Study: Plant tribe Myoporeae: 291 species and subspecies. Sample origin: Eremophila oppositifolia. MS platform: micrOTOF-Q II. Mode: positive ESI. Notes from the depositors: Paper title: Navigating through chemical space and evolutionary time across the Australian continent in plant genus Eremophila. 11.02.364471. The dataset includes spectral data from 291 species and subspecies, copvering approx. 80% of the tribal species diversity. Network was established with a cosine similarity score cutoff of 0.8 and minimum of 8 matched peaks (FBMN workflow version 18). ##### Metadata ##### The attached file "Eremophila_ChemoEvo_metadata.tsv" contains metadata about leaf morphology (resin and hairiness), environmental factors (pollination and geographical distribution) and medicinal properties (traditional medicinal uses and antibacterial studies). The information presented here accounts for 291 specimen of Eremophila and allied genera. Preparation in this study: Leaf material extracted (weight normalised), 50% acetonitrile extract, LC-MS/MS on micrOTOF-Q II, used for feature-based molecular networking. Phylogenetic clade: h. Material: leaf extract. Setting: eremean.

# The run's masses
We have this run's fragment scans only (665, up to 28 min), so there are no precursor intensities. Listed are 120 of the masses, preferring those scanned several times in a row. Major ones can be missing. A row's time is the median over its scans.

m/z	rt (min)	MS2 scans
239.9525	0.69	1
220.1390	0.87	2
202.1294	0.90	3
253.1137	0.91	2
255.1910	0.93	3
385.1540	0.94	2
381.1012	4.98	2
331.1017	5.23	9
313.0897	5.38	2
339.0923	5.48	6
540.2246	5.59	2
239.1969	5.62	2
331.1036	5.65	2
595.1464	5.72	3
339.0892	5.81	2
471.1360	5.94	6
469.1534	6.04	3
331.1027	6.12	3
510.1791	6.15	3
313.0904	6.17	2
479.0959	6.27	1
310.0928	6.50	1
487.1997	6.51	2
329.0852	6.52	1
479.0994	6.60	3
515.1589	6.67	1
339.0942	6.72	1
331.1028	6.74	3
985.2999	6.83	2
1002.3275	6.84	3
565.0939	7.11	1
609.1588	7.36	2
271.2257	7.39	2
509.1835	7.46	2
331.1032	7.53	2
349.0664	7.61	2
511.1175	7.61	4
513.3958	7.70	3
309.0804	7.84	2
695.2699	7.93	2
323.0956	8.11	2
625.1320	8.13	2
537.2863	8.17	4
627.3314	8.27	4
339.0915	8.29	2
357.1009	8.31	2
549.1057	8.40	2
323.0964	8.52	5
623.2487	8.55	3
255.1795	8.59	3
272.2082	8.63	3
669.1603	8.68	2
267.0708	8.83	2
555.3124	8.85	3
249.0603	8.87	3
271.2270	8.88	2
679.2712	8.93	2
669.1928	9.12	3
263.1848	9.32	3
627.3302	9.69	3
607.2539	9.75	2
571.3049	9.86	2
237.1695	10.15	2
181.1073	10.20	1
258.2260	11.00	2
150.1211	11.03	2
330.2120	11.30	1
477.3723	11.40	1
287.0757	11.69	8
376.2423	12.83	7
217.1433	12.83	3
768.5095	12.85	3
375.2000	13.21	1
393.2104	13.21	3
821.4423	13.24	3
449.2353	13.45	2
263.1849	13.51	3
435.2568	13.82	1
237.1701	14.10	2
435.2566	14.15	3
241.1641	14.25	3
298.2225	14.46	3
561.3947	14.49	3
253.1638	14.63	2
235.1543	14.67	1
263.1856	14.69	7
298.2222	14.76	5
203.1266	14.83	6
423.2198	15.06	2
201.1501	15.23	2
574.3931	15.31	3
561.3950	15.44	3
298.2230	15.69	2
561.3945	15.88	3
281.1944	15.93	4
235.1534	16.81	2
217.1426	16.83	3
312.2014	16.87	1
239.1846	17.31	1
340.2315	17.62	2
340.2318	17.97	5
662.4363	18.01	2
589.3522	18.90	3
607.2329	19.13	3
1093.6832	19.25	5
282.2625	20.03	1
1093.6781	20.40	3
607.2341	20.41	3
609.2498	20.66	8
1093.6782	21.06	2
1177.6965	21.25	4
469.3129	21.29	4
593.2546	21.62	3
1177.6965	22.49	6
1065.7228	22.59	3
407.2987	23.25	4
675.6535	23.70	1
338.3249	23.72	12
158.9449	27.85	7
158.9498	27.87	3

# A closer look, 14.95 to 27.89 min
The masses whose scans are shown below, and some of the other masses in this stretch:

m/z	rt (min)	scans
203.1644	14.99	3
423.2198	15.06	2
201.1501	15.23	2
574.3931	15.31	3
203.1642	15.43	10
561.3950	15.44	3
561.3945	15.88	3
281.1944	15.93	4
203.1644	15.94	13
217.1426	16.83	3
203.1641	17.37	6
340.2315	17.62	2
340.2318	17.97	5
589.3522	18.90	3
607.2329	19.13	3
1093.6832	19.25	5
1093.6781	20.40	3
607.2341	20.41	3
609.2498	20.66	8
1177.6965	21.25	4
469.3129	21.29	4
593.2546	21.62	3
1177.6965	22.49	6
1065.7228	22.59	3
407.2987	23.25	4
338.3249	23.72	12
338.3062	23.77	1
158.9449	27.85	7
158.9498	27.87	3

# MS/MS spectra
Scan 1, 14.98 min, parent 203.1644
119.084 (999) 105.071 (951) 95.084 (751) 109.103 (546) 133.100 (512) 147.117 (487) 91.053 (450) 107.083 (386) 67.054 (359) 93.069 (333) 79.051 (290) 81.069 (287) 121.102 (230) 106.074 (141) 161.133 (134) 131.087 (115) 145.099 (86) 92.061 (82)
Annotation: Composition C11H23O3+; not identified further. This scan alone may not settle the call. Confidence 0.95.
Peak formulas, by exact mass: 67.054 = C5H7+; 81.069 = C6H9+; 91.053 = C7H7+; 93.069 = C7H9+; 95.084 = C7H11+; 105.071 = C8H9+; 119.084 = C9H11+; 121.102 = C9H13+; 133.100 = C10H13+

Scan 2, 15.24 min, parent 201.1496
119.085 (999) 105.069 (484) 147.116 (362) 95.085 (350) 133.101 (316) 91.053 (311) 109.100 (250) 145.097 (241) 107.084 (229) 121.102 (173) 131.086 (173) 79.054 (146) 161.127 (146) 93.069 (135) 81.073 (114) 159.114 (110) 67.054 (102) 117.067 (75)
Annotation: Best ion formula, uncertain: C11H21O3+. Confidence 0.64.
Peak formulas, by exact mass: 67.054 = C5H7+; 79.054 = C6H7+; 91.053 = C7H7+; 93.069 = C7H9+; 95.085 = C7H11+; 105.069 = C8H9+; 107.084 = C8H11+; 109.100 = C8H13+; 119.085 = C9H11+; 121.102 = C9H13+; 131.086 = C10H11+; 133.101 = C10H13+; 147.116 = C11H15+

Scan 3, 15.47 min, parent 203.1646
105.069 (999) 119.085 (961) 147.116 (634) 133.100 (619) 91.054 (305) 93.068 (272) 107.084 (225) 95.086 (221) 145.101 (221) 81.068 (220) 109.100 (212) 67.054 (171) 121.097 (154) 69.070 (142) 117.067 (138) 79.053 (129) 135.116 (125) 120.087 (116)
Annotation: Composition C11H23O3+; not identified further. This scan alone may not settle the call. Confidence 0.93.
Peak formulas, by exact mass: 67.054 = C5H7+; 69.070 = C5H9+; 79.053 = C6H7+; 91.054 = C7H7+; 95.086 = C7H11+; 105.069 = C8H9+; 107.084 = C8H11+; 109.100 = C8H13+; 119.085 = C9H11+; 133.100 = C10H13+; 135.116 = C10H15+

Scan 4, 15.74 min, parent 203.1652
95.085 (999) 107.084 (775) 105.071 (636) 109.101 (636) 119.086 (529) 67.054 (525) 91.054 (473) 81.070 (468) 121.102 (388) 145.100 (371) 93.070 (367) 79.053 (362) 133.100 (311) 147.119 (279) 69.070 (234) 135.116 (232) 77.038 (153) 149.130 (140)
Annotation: Composition C11H23O3+; not identified further. This scan alone may not settle the call. Confidence 0.96.
Peak formulas, by exact mass: 67.054 = C5H7+; 69.070 = C5H9+; 77.038 = C6H5+; 79.053 = C6H7+; 81.070 = C6H9+; 91.054 = C7H7+; 93.070 = C7H9+; 95.085 = C7H11+; 105.071 = C8H9+; 107.084 = C8H11+; 109.101 = C8H13+; 119.086 = C9H11+; 121.102 = C9H13+; 133.100 = C10H13+; 135.116 = C10H15+

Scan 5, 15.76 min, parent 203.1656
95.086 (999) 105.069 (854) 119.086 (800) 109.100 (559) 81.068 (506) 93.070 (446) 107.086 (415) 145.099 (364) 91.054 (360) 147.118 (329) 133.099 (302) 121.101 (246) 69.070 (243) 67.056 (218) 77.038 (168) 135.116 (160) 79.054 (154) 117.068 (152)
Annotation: Composition C11H23O3+; not identified further. This scan alone may not settle the call. Confidence 0.97.
Peak formulas, by exact mass: 67.056 = C5H7+; 69.070 = C5H9+; 77.038 = C6H5+; 79.054 = C6H7+; 81.068 = C6H9+; 91.054 = C7H7+; 93.070 = C7H9+; 95.086 = C7H11+; 105.069 = C8H9+; 107.086 = C8H11+; 109.100 = C8H13+; 119.086 = C9H11+; 121.101 = C9H13+; 133.099 = C10H13+; 135.116 = C10H15+

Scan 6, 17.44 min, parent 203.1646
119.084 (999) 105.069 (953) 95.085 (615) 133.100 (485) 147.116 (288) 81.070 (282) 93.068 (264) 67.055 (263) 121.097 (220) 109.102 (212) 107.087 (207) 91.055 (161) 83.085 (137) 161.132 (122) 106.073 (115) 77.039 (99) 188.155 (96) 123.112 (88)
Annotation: Composition C11H23O3+; not identified further. This scan alone may not settle the call. Confidence 0.94.
Peak formulas, by exact mass: 67.055 = C5H7+; 77.039 = C6H5+; 81.070 = C6H9+; 83.085 = C6H11+; 91.055 = C7H7+; 93.068 = C7H9+; 95.085 = C7H11+; 105.069 = C8H9+; 109.102 = C8H13+; 119.084 = C9H11+; 133.100 = C10H13+

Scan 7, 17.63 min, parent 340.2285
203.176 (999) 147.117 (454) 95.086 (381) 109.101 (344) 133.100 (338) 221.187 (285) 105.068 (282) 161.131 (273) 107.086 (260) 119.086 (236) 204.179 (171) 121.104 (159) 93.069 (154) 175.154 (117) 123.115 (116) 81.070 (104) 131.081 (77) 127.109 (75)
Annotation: Composition C22H30NO2+; not identified further. Confidence 1.00. Class: Prenol lipids.
Peak formulas, by exact mass: 81.070 = C6H9+; 93.069 = C7H9+; 95.086 = C7H11+; 105.068 = C8H9+; 107.086 = C8H11+; 109.101 = C8H13+; 119.086 = C9H11+; 123.115 = C9H15+; 133.100 = C10H13+; 147.117 = C11H15+; 161.131 = C12H17+; 221.187 = C15H25O+

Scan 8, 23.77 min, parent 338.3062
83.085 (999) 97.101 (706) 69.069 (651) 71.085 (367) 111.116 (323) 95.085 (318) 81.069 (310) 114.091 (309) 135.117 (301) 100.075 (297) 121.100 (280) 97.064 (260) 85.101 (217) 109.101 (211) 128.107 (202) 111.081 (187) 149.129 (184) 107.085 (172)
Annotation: Best ion formula, uncertain: C21H40NO2+. This scan alone may not settle the call. Confidence 0.80.
Peak formulas, by exact mass: 69.069 = C5H9+; 71.085 = C5H11+; 81.069 = C6H9+; 83.085 = C6H11+; 85.101 = C6H13+; 95.085 = C7H11+; 97.064 = C6H9O+; 97.101 = C7H13+; 100.075 = C5H10NO+; 107.085 = C8H11+; 109.101 = C8H13+; 111.081 = C7H11O+; 111.116 = C8H15+; 114.091 = C6H12NO+; 121.100 = C9H13+; 128.107 = C7H14NO+; 135.117 = C10H15+

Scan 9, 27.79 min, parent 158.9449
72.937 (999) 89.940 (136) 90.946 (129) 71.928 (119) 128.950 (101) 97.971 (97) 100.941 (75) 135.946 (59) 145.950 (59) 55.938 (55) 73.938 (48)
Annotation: Likely inorganic or metal-containing ion. Confidence 0.80.

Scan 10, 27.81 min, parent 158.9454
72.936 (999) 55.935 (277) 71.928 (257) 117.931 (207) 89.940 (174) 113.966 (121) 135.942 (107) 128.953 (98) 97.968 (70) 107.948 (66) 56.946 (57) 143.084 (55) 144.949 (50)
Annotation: Likely inorganic or metal-containing ion. Confidence 0.80.

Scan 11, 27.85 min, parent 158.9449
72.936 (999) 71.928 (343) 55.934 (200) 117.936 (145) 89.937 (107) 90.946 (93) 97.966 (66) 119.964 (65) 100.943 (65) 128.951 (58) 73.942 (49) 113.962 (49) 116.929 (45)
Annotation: Likely inorganic or metal-containing ion. Confidence 0.80.

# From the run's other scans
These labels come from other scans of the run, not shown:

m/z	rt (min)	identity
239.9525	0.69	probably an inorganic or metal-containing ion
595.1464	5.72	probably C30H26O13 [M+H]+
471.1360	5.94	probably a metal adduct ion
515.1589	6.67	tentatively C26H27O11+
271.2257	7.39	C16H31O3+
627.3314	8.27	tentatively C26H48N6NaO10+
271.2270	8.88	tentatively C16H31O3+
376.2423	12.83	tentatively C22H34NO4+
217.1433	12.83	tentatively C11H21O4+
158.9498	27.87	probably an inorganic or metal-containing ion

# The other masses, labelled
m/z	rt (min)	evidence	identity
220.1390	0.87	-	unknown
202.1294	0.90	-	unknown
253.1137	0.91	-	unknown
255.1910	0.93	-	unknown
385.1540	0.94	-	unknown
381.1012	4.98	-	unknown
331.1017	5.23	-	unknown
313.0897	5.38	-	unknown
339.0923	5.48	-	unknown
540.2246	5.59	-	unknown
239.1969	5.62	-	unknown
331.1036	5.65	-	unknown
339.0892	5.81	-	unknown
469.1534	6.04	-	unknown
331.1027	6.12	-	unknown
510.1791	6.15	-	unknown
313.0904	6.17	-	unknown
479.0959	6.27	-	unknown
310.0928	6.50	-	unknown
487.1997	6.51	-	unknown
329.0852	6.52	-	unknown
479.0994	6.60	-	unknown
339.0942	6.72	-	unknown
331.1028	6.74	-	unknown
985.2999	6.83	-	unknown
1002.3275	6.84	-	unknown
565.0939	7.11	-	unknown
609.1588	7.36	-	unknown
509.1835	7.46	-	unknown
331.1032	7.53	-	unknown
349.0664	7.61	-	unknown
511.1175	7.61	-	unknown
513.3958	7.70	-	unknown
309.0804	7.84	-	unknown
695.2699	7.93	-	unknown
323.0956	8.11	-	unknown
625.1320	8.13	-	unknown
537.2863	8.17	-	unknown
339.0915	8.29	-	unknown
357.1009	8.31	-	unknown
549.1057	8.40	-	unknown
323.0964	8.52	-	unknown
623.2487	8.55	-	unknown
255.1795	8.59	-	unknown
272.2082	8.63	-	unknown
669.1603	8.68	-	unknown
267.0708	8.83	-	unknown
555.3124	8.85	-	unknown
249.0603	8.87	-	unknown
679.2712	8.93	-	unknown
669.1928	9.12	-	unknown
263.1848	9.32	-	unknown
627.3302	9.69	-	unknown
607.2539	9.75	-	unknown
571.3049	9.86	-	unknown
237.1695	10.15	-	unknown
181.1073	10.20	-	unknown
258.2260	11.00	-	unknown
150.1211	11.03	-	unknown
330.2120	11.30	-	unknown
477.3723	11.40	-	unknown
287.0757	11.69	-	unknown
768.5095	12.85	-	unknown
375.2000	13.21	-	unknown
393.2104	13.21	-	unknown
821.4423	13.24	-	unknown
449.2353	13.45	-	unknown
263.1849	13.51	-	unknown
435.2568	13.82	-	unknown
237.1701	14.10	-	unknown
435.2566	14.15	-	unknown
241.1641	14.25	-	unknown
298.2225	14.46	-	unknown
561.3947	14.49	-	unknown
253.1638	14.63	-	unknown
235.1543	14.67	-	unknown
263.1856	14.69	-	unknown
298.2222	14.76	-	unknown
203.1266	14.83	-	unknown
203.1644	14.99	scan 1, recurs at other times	probably C11H23O3+ (perhaps background, or a peak's tail)
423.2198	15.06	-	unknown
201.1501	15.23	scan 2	tentatively C11H21O3+
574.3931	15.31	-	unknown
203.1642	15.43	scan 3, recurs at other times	probably C11H23O3+ (perhaps background, or a peak's tail)
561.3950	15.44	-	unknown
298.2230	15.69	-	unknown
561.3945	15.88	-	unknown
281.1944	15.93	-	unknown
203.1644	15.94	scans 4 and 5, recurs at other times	probably C11H23O3+ (perhaps background, or a peak's tail)
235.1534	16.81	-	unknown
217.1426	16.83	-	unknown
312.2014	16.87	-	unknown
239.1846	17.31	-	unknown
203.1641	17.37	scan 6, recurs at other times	probably C11H23O3+ (perhaps background, or a peak's tail)
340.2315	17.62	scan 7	C22H30NO2+
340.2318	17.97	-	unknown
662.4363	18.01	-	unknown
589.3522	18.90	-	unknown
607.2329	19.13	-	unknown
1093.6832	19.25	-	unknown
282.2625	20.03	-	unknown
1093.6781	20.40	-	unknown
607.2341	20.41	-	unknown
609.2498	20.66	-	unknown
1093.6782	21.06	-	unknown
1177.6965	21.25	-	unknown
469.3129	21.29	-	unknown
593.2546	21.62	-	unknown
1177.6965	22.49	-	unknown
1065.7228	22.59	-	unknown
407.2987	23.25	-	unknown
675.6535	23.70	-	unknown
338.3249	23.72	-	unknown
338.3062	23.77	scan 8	tentatively C21H40NO2+
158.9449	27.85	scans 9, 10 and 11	probably an inorganic or metal-containing ion